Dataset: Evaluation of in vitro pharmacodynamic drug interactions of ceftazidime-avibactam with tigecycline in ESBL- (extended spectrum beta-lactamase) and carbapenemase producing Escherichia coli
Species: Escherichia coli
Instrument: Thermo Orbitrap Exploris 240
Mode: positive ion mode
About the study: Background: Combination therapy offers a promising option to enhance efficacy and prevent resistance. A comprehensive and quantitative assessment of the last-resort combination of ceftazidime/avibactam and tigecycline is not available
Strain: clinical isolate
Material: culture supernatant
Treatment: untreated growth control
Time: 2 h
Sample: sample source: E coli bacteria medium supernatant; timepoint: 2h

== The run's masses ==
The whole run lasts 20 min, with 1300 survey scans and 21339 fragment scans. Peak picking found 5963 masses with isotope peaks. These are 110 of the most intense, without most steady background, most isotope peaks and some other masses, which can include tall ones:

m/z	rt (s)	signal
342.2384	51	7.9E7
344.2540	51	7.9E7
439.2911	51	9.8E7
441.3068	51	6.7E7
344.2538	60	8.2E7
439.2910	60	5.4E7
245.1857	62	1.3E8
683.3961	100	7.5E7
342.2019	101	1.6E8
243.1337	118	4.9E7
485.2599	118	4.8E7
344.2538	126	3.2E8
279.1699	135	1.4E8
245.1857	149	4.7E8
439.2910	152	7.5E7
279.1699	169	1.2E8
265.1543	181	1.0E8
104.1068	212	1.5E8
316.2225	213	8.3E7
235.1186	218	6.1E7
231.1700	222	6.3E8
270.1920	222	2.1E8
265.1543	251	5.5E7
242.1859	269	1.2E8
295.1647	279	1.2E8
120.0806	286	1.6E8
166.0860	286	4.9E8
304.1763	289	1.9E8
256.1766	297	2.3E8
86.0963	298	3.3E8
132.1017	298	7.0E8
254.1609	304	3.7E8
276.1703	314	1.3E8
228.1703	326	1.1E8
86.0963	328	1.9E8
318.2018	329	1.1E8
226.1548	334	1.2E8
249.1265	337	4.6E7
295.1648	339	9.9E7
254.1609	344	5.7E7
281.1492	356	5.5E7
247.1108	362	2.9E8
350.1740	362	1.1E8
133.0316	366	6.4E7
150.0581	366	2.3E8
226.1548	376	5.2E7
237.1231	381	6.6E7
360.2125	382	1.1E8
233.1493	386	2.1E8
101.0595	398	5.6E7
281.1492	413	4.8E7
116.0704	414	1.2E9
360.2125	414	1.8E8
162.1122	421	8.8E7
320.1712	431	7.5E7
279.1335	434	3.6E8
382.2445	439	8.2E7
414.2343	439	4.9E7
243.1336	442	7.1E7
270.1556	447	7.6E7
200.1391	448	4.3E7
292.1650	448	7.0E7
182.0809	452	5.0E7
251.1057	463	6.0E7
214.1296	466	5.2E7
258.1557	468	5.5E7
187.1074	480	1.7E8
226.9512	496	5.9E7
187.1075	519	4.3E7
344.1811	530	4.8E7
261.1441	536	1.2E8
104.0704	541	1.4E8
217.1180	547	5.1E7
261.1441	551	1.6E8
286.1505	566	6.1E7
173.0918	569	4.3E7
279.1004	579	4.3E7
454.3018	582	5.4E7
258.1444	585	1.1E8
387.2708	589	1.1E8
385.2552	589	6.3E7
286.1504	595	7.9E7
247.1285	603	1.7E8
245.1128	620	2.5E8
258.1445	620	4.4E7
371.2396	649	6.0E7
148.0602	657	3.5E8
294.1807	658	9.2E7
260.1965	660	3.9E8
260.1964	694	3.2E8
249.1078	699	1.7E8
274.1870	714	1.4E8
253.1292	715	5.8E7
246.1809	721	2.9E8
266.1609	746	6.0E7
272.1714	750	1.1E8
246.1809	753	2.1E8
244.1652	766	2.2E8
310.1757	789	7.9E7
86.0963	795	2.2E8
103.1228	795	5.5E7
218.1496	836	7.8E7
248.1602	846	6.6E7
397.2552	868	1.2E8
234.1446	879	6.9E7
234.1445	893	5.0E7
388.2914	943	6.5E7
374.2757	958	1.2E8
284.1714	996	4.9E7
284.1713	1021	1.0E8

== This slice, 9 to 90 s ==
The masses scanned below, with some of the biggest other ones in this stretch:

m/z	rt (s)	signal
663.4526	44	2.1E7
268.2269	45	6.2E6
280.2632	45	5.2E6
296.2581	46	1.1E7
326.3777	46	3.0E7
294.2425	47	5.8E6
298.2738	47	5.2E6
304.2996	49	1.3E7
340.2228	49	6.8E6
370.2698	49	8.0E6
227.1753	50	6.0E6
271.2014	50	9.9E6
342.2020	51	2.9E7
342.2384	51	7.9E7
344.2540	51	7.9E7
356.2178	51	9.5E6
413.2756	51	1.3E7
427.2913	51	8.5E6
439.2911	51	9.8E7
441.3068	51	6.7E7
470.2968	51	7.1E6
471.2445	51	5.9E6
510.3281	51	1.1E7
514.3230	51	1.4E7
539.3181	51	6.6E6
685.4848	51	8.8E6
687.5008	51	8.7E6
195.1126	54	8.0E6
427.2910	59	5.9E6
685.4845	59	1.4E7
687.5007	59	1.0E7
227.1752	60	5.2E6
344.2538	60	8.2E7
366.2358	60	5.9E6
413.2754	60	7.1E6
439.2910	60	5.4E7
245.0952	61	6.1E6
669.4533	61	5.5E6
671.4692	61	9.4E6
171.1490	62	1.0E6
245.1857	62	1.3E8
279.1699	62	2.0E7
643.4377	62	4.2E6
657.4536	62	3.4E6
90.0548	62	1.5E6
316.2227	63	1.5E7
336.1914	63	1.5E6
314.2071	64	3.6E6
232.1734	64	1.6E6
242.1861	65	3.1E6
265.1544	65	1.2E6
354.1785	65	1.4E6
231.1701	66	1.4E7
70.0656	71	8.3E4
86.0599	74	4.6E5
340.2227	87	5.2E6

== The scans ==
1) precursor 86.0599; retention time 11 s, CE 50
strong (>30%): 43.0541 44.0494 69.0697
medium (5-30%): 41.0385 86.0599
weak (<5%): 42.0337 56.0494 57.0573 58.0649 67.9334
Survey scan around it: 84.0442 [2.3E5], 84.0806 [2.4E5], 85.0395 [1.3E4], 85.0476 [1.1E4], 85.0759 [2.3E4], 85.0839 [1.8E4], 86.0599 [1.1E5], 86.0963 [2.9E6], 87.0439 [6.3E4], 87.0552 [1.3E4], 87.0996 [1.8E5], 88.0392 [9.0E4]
C4H8NO+; most likely C4H7NO as [M+H]+. No structure assigned. The spectrum may be mixed.
Candidates for C4H7NO [M+H]+, with the chance of each:
- pyrrolidin-3-one, O=C1CCNC1: 0.10
- 2-methylazetidin-3-one, CC1NCC1=O: 0.03
- something else: 0.87
Peak assignments:
- 41.0385 C3H5+ (CH3NO lost)
- 43.0541 C3H7+ (HNCO lost)
- 44.0494 C2H6N+ (C2H2O lost)
- 86.0599 C4H8NO+ precursor

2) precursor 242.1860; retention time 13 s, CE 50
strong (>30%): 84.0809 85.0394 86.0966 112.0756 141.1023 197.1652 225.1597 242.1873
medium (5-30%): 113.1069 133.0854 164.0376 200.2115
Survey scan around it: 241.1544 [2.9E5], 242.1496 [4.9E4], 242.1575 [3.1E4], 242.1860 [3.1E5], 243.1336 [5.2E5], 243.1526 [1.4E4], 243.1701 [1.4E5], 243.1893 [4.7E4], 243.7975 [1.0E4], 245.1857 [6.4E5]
C12H24N3O2+; most likely C12H23N3O2 as [M+H]+. No structure assigned.
Candidates for C12H23N3O2 [M+H]+, with the chance of each:
- 3-(4-aminobutyl)-6-(2-methylpropyl)piperazine-2,5-dione, CC(C)CC1NC(=O)C(CCCCN)NC1=O: 0.34
- 3-(4-aminobutyl)-6-[(2S)-butan-2-yl]piperazine-2,5-dione, CCC(C)C1NC(=O)C(CCCCN)NC1=O (in silico): 0.12
- something else: 0.54
Peak assignments:
- 84.0809 C5H10N+
- 85.0394 C3H5N2O+
- 86.0966 C5H12N+
- 112.0756 C6H10NO+
- 113.1069 C6H13N2+
- 141.1023 C7H13N2O+
- 197.1652 C11H21N2O+ (CH3NO lost)
- 225.1597 C12H21N2O2+ (NH3 lost)
- 242.1873 C12H24N3O2+ precursor

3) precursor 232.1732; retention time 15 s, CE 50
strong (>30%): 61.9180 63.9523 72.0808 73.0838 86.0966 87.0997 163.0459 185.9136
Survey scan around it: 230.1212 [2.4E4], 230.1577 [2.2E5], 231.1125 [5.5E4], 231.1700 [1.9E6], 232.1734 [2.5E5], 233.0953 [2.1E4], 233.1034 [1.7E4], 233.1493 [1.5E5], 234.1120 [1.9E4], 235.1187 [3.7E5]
Ion formula C11H23N2O3+; adduct and structure open. What was isolated is the M+1 isotope of that ion.

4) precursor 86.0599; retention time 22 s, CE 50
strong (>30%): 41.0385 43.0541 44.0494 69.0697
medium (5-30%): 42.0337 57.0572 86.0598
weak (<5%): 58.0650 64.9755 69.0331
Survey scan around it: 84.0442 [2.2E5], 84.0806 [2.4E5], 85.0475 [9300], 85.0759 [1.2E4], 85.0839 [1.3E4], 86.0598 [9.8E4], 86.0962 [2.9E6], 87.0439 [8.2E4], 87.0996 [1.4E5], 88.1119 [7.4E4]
C4H8NO+; most likely C4H7NO as [M+H]+. No structure assigned. The spectrum may be mixed.
Candidates for C4H7NO [M+H]+, with the chance of each:
- pyrrolidin-3-one, O=C1CCNC1: 0.10
- 2-methylazetidin-3-one, CC1NCC1=O: 0.03
- something else: 0.87
Peak assignments:
- 41.0385 C3H5+ (CH3NO lost)
- 42.0337 C2H4N+ (C2H4O lost)
- 43.0541 C3H7+ (HNCO lost)
- 44.0494 C2H6N+ (C2H2O lost)
- 58.0650 C3H8N+ (CO lost)
- 69.0331 C4H5O+ (NH3 lost)
- 86.0598 C4H8NO+ precursor

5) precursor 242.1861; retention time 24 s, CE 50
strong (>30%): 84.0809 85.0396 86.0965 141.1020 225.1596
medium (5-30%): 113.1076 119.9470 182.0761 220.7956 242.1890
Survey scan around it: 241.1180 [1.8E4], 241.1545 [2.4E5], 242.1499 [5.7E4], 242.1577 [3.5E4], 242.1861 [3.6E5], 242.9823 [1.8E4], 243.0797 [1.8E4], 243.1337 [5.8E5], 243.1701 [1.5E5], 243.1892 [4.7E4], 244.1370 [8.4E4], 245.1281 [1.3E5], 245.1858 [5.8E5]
C12H24N3O2+; most likely C12H23N3O2 as [M+H]+. No structure assigned.
Candidates for C12H23N3O2 [M+H]+, with the chance of each:
- 3-(4-aminobutyl)-6-(2-methylpropyl)piperazine-2,5-dione, CC(C)CC1NC(=O)C(CCCCN)NC1=O: 0.34
- 3-(4-aminobutyl)-6-[(2S)-butan-2-yl]piperazine-2,5-dione, CCC(C)C1NC(=O)C(CCCCN)NC1=O (in silico): 0.12
- something else: 0.54
Peak assignments:
- 84.0809 C5H10N+
- 85.0396 C3H5N2O+
- 86.0965 C5H12N+
- 113.1076 C6H13N2+
- 141.1020 C7H13N2O+
- 225.1596 C12H21N2O2+ (NH3 lost)

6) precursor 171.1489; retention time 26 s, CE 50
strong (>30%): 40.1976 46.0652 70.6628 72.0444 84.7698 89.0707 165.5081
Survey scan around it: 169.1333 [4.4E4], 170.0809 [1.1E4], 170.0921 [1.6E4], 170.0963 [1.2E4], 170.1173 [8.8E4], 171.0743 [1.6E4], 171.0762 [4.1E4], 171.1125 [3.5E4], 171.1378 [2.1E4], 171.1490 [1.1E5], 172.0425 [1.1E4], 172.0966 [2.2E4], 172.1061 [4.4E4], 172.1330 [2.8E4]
3-Cyclohexyl-1,1-dimethylurea, CN(C)C(=O)NC1CCCCC1 or a close isomer (C9H18N2O, [M+H]+). Likely class: Organic carbonic acids and derivatives.
Candidates for C9H18N2O [M+H]+, with the chance of each:
- 3-Cyclohexyl-1,1-dimethylurea, CN(C)C(=O)NC1CCCCC1: 0.45
- something else: 0.55
Peak assignments:
- 46.0652 C2H8N+
- 72.0444 C3H6NO+ (C6H13N lost)
- 89.0707 C3H9N2O+ (C6H10 lost)

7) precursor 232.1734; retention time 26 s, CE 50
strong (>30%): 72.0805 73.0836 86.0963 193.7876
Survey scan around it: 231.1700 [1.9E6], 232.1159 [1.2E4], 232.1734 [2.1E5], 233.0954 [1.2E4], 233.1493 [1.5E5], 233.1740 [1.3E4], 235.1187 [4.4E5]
C11H23N2O3+; most likely C11H22N2O3 as [M+H]+. No structure assigned. Likely class: Carboxylic acids and derivatives. What was isolated is the M+1 isotope of that ion.

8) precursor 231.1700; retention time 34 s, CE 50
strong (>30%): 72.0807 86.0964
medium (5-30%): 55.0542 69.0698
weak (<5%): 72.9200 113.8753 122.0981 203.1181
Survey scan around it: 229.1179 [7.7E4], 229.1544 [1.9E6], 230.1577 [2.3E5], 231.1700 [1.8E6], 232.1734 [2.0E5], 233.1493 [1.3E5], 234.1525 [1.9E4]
Tentatively ValylIsoleucine, CCC(C)C(NC(=O)C(N)C(C)C)C(=O)O or a related isomer (C11H22N2O3, [M+H]+). Likely class: Carboxylic acids and derivatives.
Peak assignments:
- 55.0542 C4H7+
- 69.0698 C5H9+
- 72.0807 C4H10N+
- 86.0964 C5H12N+

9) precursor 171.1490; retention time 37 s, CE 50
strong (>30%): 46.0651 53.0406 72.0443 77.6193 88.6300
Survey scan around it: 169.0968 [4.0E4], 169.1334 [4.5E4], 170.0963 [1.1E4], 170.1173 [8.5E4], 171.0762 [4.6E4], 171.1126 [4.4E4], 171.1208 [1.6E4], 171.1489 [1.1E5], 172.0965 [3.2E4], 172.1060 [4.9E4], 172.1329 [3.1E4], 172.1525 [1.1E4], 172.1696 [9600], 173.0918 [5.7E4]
C9H19N2O+; most likely C9H18N2O as [M+H]+. No structure assigned. Some main peaks are unassigned, so the spectrum may be mixed.

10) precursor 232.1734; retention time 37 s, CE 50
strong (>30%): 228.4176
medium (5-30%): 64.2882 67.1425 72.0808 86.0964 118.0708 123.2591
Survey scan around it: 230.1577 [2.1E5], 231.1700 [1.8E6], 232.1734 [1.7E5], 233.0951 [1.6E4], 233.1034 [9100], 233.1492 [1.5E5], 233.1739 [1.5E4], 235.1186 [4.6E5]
Ion formula C11H23N2O3+; adduct and structure open. What was isolated is the M+1 isotope of that ion.

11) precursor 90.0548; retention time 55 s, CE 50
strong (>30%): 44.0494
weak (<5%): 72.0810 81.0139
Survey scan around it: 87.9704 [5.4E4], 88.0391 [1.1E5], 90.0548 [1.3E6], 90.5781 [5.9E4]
Ion formula C3H8NO2+; adduct and structure open.
Candidates for C3H7NO2 [M+H]+, with the chance of each:
- Alanine, CC(N)C(=O)O: 0.11
- beta-Alanine, NCCC(=O)O: 0.05
- Sarcosine, CNCC(=O)O: 0.04
- something else: 0.80
Peak assignments:
- 44.0494 C2H6N+ (CH2O2 lost)

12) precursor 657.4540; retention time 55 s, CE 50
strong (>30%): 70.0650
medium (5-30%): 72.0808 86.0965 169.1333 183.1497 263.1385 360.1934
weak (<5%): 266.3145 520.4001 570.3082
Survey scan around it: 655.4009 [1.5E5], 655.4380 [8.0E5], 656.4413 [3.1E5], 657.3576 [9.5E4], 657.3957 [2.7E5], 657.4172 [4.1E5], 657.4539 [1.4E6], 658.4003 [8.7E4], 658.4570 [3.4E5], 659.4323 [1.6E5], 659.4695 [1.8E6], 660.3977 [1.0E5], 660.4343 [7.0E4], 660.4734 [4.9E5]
Tentative formulas, best first: C32H61N6O8+ 0.36. Low-mass fragments fit 169.1333 C9H17N2O+, 86.0965 C5H12N+, 72.0808 C4H10N+, 70.0650 C4H8N+. Often a marker: 70.0650 (proline immonium); isomers are possible.

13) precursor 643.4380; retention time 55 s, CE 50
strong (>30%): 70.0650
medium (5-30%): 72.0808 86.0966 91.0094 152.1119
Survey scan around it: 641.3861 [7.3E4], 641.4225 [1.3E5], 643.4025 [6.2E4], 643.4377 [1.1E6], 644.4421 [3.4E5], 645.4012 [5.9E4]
Best ion formula, uncertain: C31H59N6O8+.
Peak assignments:
- 70.0650 C4H8N+
- 72.0808 C4H10N+
- 86.0966 C5H12N+

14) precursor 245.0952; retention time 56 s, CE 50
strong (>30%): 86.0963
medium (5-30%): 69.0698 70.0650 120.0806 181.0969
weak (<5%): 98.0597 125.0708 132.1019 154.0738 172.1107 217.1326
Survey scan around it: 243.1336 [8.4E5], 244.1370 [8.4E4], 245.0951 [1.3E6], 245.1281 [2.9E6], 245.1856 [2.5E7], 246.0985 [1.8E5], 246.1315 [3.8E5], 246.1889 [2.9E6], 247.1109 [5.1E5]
C10H17N2O3S+; most likely C10H16N2O3S as [M+H]+. No structure assigned. Likely class: Carboxylic acids and derivatives. The spectrum may be mixed.
Candidates for C10H16N2O3S [M+H]+, with the chance of each:
- Cyclo(L-Pro-OMet), C[S+]([O-])CCC1NC(=O)C2CCCN2C1=O: 0.15
- something else: 0.85
Peak assignments:
- 69.0698 C5H9+
- 70.0650 C4H8N+
- 86.0963 C5H12N+
- 120.0806 C8H10N+
- 181.0969 C9H13N2O2+ (CH4OS lost)

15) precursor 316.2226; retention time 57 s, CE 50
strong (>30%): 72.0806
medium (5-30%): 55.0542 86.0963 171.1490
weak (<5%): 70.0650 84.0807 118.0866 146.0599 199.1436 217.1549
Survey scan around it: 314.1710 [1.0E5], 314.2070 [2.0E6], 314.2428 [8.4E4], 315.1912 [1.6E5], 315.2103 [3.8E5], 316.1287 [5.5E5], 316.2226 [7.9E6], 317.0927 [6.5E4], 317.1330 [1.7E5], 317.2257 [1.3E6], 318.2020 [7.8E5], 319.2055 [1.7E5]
[M+H]+ of C15H29N3O4; probably CC(C)C(N)C(=O)NC(C(=O)NC(C(=O)O)C(C)C)C(C)C or a near isomer. Likely class: Polypeptides.
Peak assignments:
- 55.0542 C4H7+
- 72.0806 C4H10N+
- 86.0963 C5H12N+
- 171.1490 C9H19N2O+

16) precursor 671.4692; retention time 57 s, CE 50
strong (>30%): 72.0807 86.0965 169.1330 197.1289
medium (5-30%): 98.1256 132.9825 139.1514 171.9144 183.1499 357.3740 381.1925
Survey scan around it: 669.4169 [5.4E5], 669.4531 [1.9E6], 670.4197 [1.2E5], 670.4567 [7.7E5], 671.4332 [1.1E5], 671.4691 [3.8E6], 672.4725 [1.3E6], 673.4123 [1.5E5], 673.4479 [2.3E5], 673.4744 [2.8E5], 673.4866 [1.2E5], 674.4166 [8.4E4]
Low-mass fragments fit 169.1330 C9H17N2O+, 86.0965 C5H12N+, 72.0807 C4H10N+. Often a marker: 86.0965 (leucine or isoleucine immonium); isomers are possible.

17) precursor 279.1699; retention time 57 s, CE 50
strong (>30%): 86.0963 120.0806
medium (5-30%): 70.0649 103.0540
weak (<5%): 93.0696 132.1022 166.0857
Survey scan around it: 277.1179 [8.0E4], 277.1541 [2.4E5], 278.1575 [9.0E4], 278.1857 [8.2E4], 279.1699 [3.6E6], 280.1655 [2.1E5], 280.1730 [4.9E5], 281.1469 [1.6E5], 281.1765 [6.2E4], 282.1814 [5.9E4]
Tentatively H-Phe-Leu-OH, CC(C)CC(NC(=O)C(N)Cc1ccccc1)C(=O)O or a related isomer (C15H22N2O3, [M+H]+). Likely class: Carboxylic acids and derivatives.
Peak assignments:
- 70.0649 C4H8N+
- 86.0963 C5H12N+
- 103.0540 C8H7+
- 120.0806 C8H10N+

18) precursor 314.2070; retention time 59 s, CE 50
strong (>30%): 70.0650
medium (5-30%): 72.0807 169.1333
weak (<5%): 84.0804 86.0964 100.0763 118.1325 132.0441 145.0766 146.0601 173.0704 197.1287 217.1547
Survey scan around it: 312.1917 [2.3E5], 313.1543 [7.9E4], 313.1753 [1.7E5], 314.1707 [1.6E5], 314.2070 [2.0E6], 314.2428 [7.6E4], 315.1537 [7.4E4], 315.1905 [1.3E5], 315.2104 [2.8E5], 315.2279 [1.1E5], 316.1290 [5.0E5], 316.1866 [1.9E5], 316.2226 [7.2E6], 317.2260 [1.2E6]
Tentatively Pro-Val-Val, CC(C)C(NC(=O)C(NC(=O)C1CCCN1)C(C)C)C(=O)O or a related isomer (C15H27N3O4, [M+H]+).
Peak assignments:
- 70.0650 C4H8N+
- 72.0807 C4H10N+
- 169.1333 C9H17N2O+

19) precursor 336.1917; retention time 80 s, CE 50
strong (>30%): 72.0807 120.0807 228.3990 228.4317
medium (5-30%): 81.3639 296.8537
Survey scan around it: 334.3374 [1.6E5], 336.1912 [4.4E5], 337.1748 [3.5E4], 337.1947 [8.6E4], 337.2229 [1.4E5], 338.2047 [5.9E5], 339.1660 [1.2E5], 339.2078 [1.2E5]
C17H26N3O4+; most likely C17H25N3O4 as [M+H]+. No structure assigned. Some main peaks are unassigned, so the spectrum may be mixed.

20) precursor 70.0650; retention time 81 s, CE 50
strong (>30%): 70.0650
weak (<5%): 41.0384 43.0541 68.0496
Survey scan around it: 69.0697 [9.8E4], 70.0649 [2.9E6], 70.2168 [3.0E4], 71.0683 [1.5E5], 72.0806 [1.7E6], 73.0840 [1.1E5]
Ion formula C4H8N+; adduct and structure open.
Peak assignments:
- 41.0384 C3H5+ (CH3N lost)
- 43.0541 C3H7+ (HCN lost)
- 70.0650 C4H8N+ precursor

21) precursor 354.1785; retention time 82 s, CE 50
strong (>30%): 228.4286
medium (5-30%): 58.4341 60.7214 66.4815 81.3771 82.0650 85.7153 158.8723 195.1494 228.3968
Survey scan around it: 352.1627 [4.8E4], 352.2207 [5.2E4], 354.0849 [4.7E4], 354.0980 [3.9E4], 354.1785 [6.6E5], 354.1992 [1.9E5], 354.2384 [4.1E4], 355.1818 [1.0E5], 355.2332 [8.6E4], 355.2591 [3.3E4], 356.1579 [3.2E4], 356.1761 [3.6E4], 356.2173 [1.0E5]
Ion formula C15H29KN3O4+; adduct and structure open. Another ion of the same compound would help confirm this. Some main peaks are unassigned, so the spectrum may be mixed.

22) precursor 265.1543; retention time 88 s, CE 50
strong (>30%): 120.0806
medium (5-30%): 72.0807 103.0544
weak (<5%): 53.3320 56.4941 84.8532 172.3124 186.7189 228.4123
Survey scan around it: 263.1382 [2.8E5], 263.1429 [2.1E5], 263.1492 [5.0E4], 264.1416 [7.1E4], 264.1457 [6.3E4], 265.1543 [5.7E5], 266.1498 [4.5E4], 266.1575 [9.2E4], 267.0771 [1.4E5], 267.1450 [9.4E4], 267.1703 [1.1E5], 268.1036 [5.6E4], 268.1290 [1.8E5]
[M+H]+ of C14H20N2O3; probably Phenylalanylvaline, CC(C)C(NC(=O)C(N)Cc1ccccc1)C(=O)O or a near isomer.
Peak assignments:
- 72.0807 C4H10N+
- 103.0544 C8H7+
- 120.0806 C8H10N+

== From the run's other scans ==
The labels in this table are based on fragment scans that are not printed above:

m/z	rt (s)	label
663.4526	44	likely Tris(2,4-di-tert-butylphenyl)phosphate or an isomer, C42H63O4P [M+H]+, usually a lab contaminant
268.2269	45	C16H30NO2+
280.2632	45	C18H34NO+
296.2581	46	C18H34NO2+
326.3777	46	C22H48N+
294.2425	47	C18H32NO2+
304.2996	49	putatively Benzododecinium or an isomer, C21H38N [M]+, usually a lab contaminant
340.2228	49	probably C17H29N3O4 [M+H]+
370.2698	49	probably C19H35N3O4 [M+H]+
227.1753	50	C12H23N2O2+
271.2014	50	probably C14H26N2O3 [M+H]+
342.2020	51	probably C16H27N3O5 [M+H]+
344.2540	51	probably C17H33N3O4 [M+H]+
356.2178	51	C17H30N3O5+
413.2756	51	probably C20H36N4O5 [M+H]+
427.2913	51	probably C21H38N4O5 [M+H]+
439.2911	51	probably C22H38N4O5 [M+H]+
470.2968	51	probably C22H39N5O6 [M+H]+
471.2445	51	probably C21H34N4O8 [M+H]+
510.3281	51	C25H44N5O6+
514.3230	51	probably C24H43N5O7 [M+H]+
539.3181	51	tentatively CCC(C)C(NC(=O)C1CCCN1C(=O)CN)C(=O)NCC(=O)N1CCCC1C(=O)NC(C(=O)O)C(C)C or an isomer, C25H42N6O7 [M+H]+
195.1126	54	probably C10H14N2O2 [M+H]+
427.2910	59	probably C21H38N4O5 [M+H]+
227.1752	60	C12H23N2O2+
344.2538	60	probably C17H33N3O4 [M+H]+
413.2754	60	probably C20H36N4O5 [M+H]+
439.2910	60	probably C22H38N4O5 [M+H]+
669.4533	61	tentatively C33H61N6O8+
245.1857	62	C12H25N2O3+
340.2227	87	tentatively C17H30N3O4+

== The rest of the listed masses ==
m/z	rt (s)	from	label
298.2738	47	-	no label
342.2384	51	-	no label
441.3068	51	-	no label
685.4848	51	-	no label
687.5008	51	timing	probably [2M+H]+ of the molecule that gives 344.2540 (C17H33N3O4)
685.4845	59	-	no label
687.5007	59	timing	probably [2M+H]+ of the molecule that gives 344.2538 (C17H33N3O4)
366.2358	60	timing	probably [M+Na]+ of the molecule that gives 344.2538 (C17H33N3O4)
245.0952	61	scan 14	probably C10H16N2O3S [M+H]+ (the spectrum may be mixed)
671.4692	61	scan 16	no label
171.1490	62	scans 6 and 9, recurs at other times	3-Cyclohexyl-1,1-dimethylurea or an isomer, C9H18N2O [M+H]+ (perhaps background, or a peak's tail)
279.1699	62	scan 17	tentatively H-Phe-Leu-OH or an isomer, C15H22N2O3 [M+H]+
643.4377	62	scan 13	tentatively C31H59N6O8+
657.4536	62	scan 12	no label
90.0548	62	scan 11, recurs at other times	C3H8NO2+ (perhaps background, or a peak's tail)
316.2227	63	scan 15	likely CC(C)C(N)C(=O)NC(C(=O)NC(C(=O)O)C(C)C)C(C)C or an isomer, C15H29N3O4 [M+H]+
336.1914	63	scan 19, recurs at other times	probably C17H25N3O4 [M+H]+ (the spectrum may be mixed) (perhaps background, or a peak's tail)
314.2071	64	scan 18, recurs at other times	tentatively Pro-Val-Val or an isomer, C15H27N3O4 [M+H]+ (perhaps background, or a peak's tail)
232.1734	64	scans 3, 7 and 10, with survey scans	probably an isotope peak of 231.1701
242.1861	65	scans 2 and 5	probably C12H23N3O2 [M+H]+
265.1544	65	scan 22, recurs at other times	likely Phenylalanylvaline or an isomer, C14H20N2O3 [M+H]+ (perhaps background, or a peak's tail)
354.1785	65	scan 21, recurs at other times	probably C15H29KN3O4+ (the spectrum may be mixed) (perhaps background, or a peak's tail)
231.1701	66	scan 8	tentatively ValylIsoleucine or an isomer, C11H22N2O3 [M+H]+
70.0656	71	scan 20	C4H8N+
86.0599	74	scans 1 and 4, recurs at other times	probably C4H7NO [M+H]+ (the spectrum may be mixed) (perhaps background, or a peak's tail)

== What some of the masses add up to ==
- At 51 s, 2 masses probably come from one molecule, C17H33N3O4: 344.2540 [M+H]+ and 687.5008 [2M+H]+.
- At 60 s, 3 masses probably come from one molecule, C17H33N3O4: 344.2538 [M+H]+, 366.2358 [M+Na]+ and 687.5007 [2M+H]+.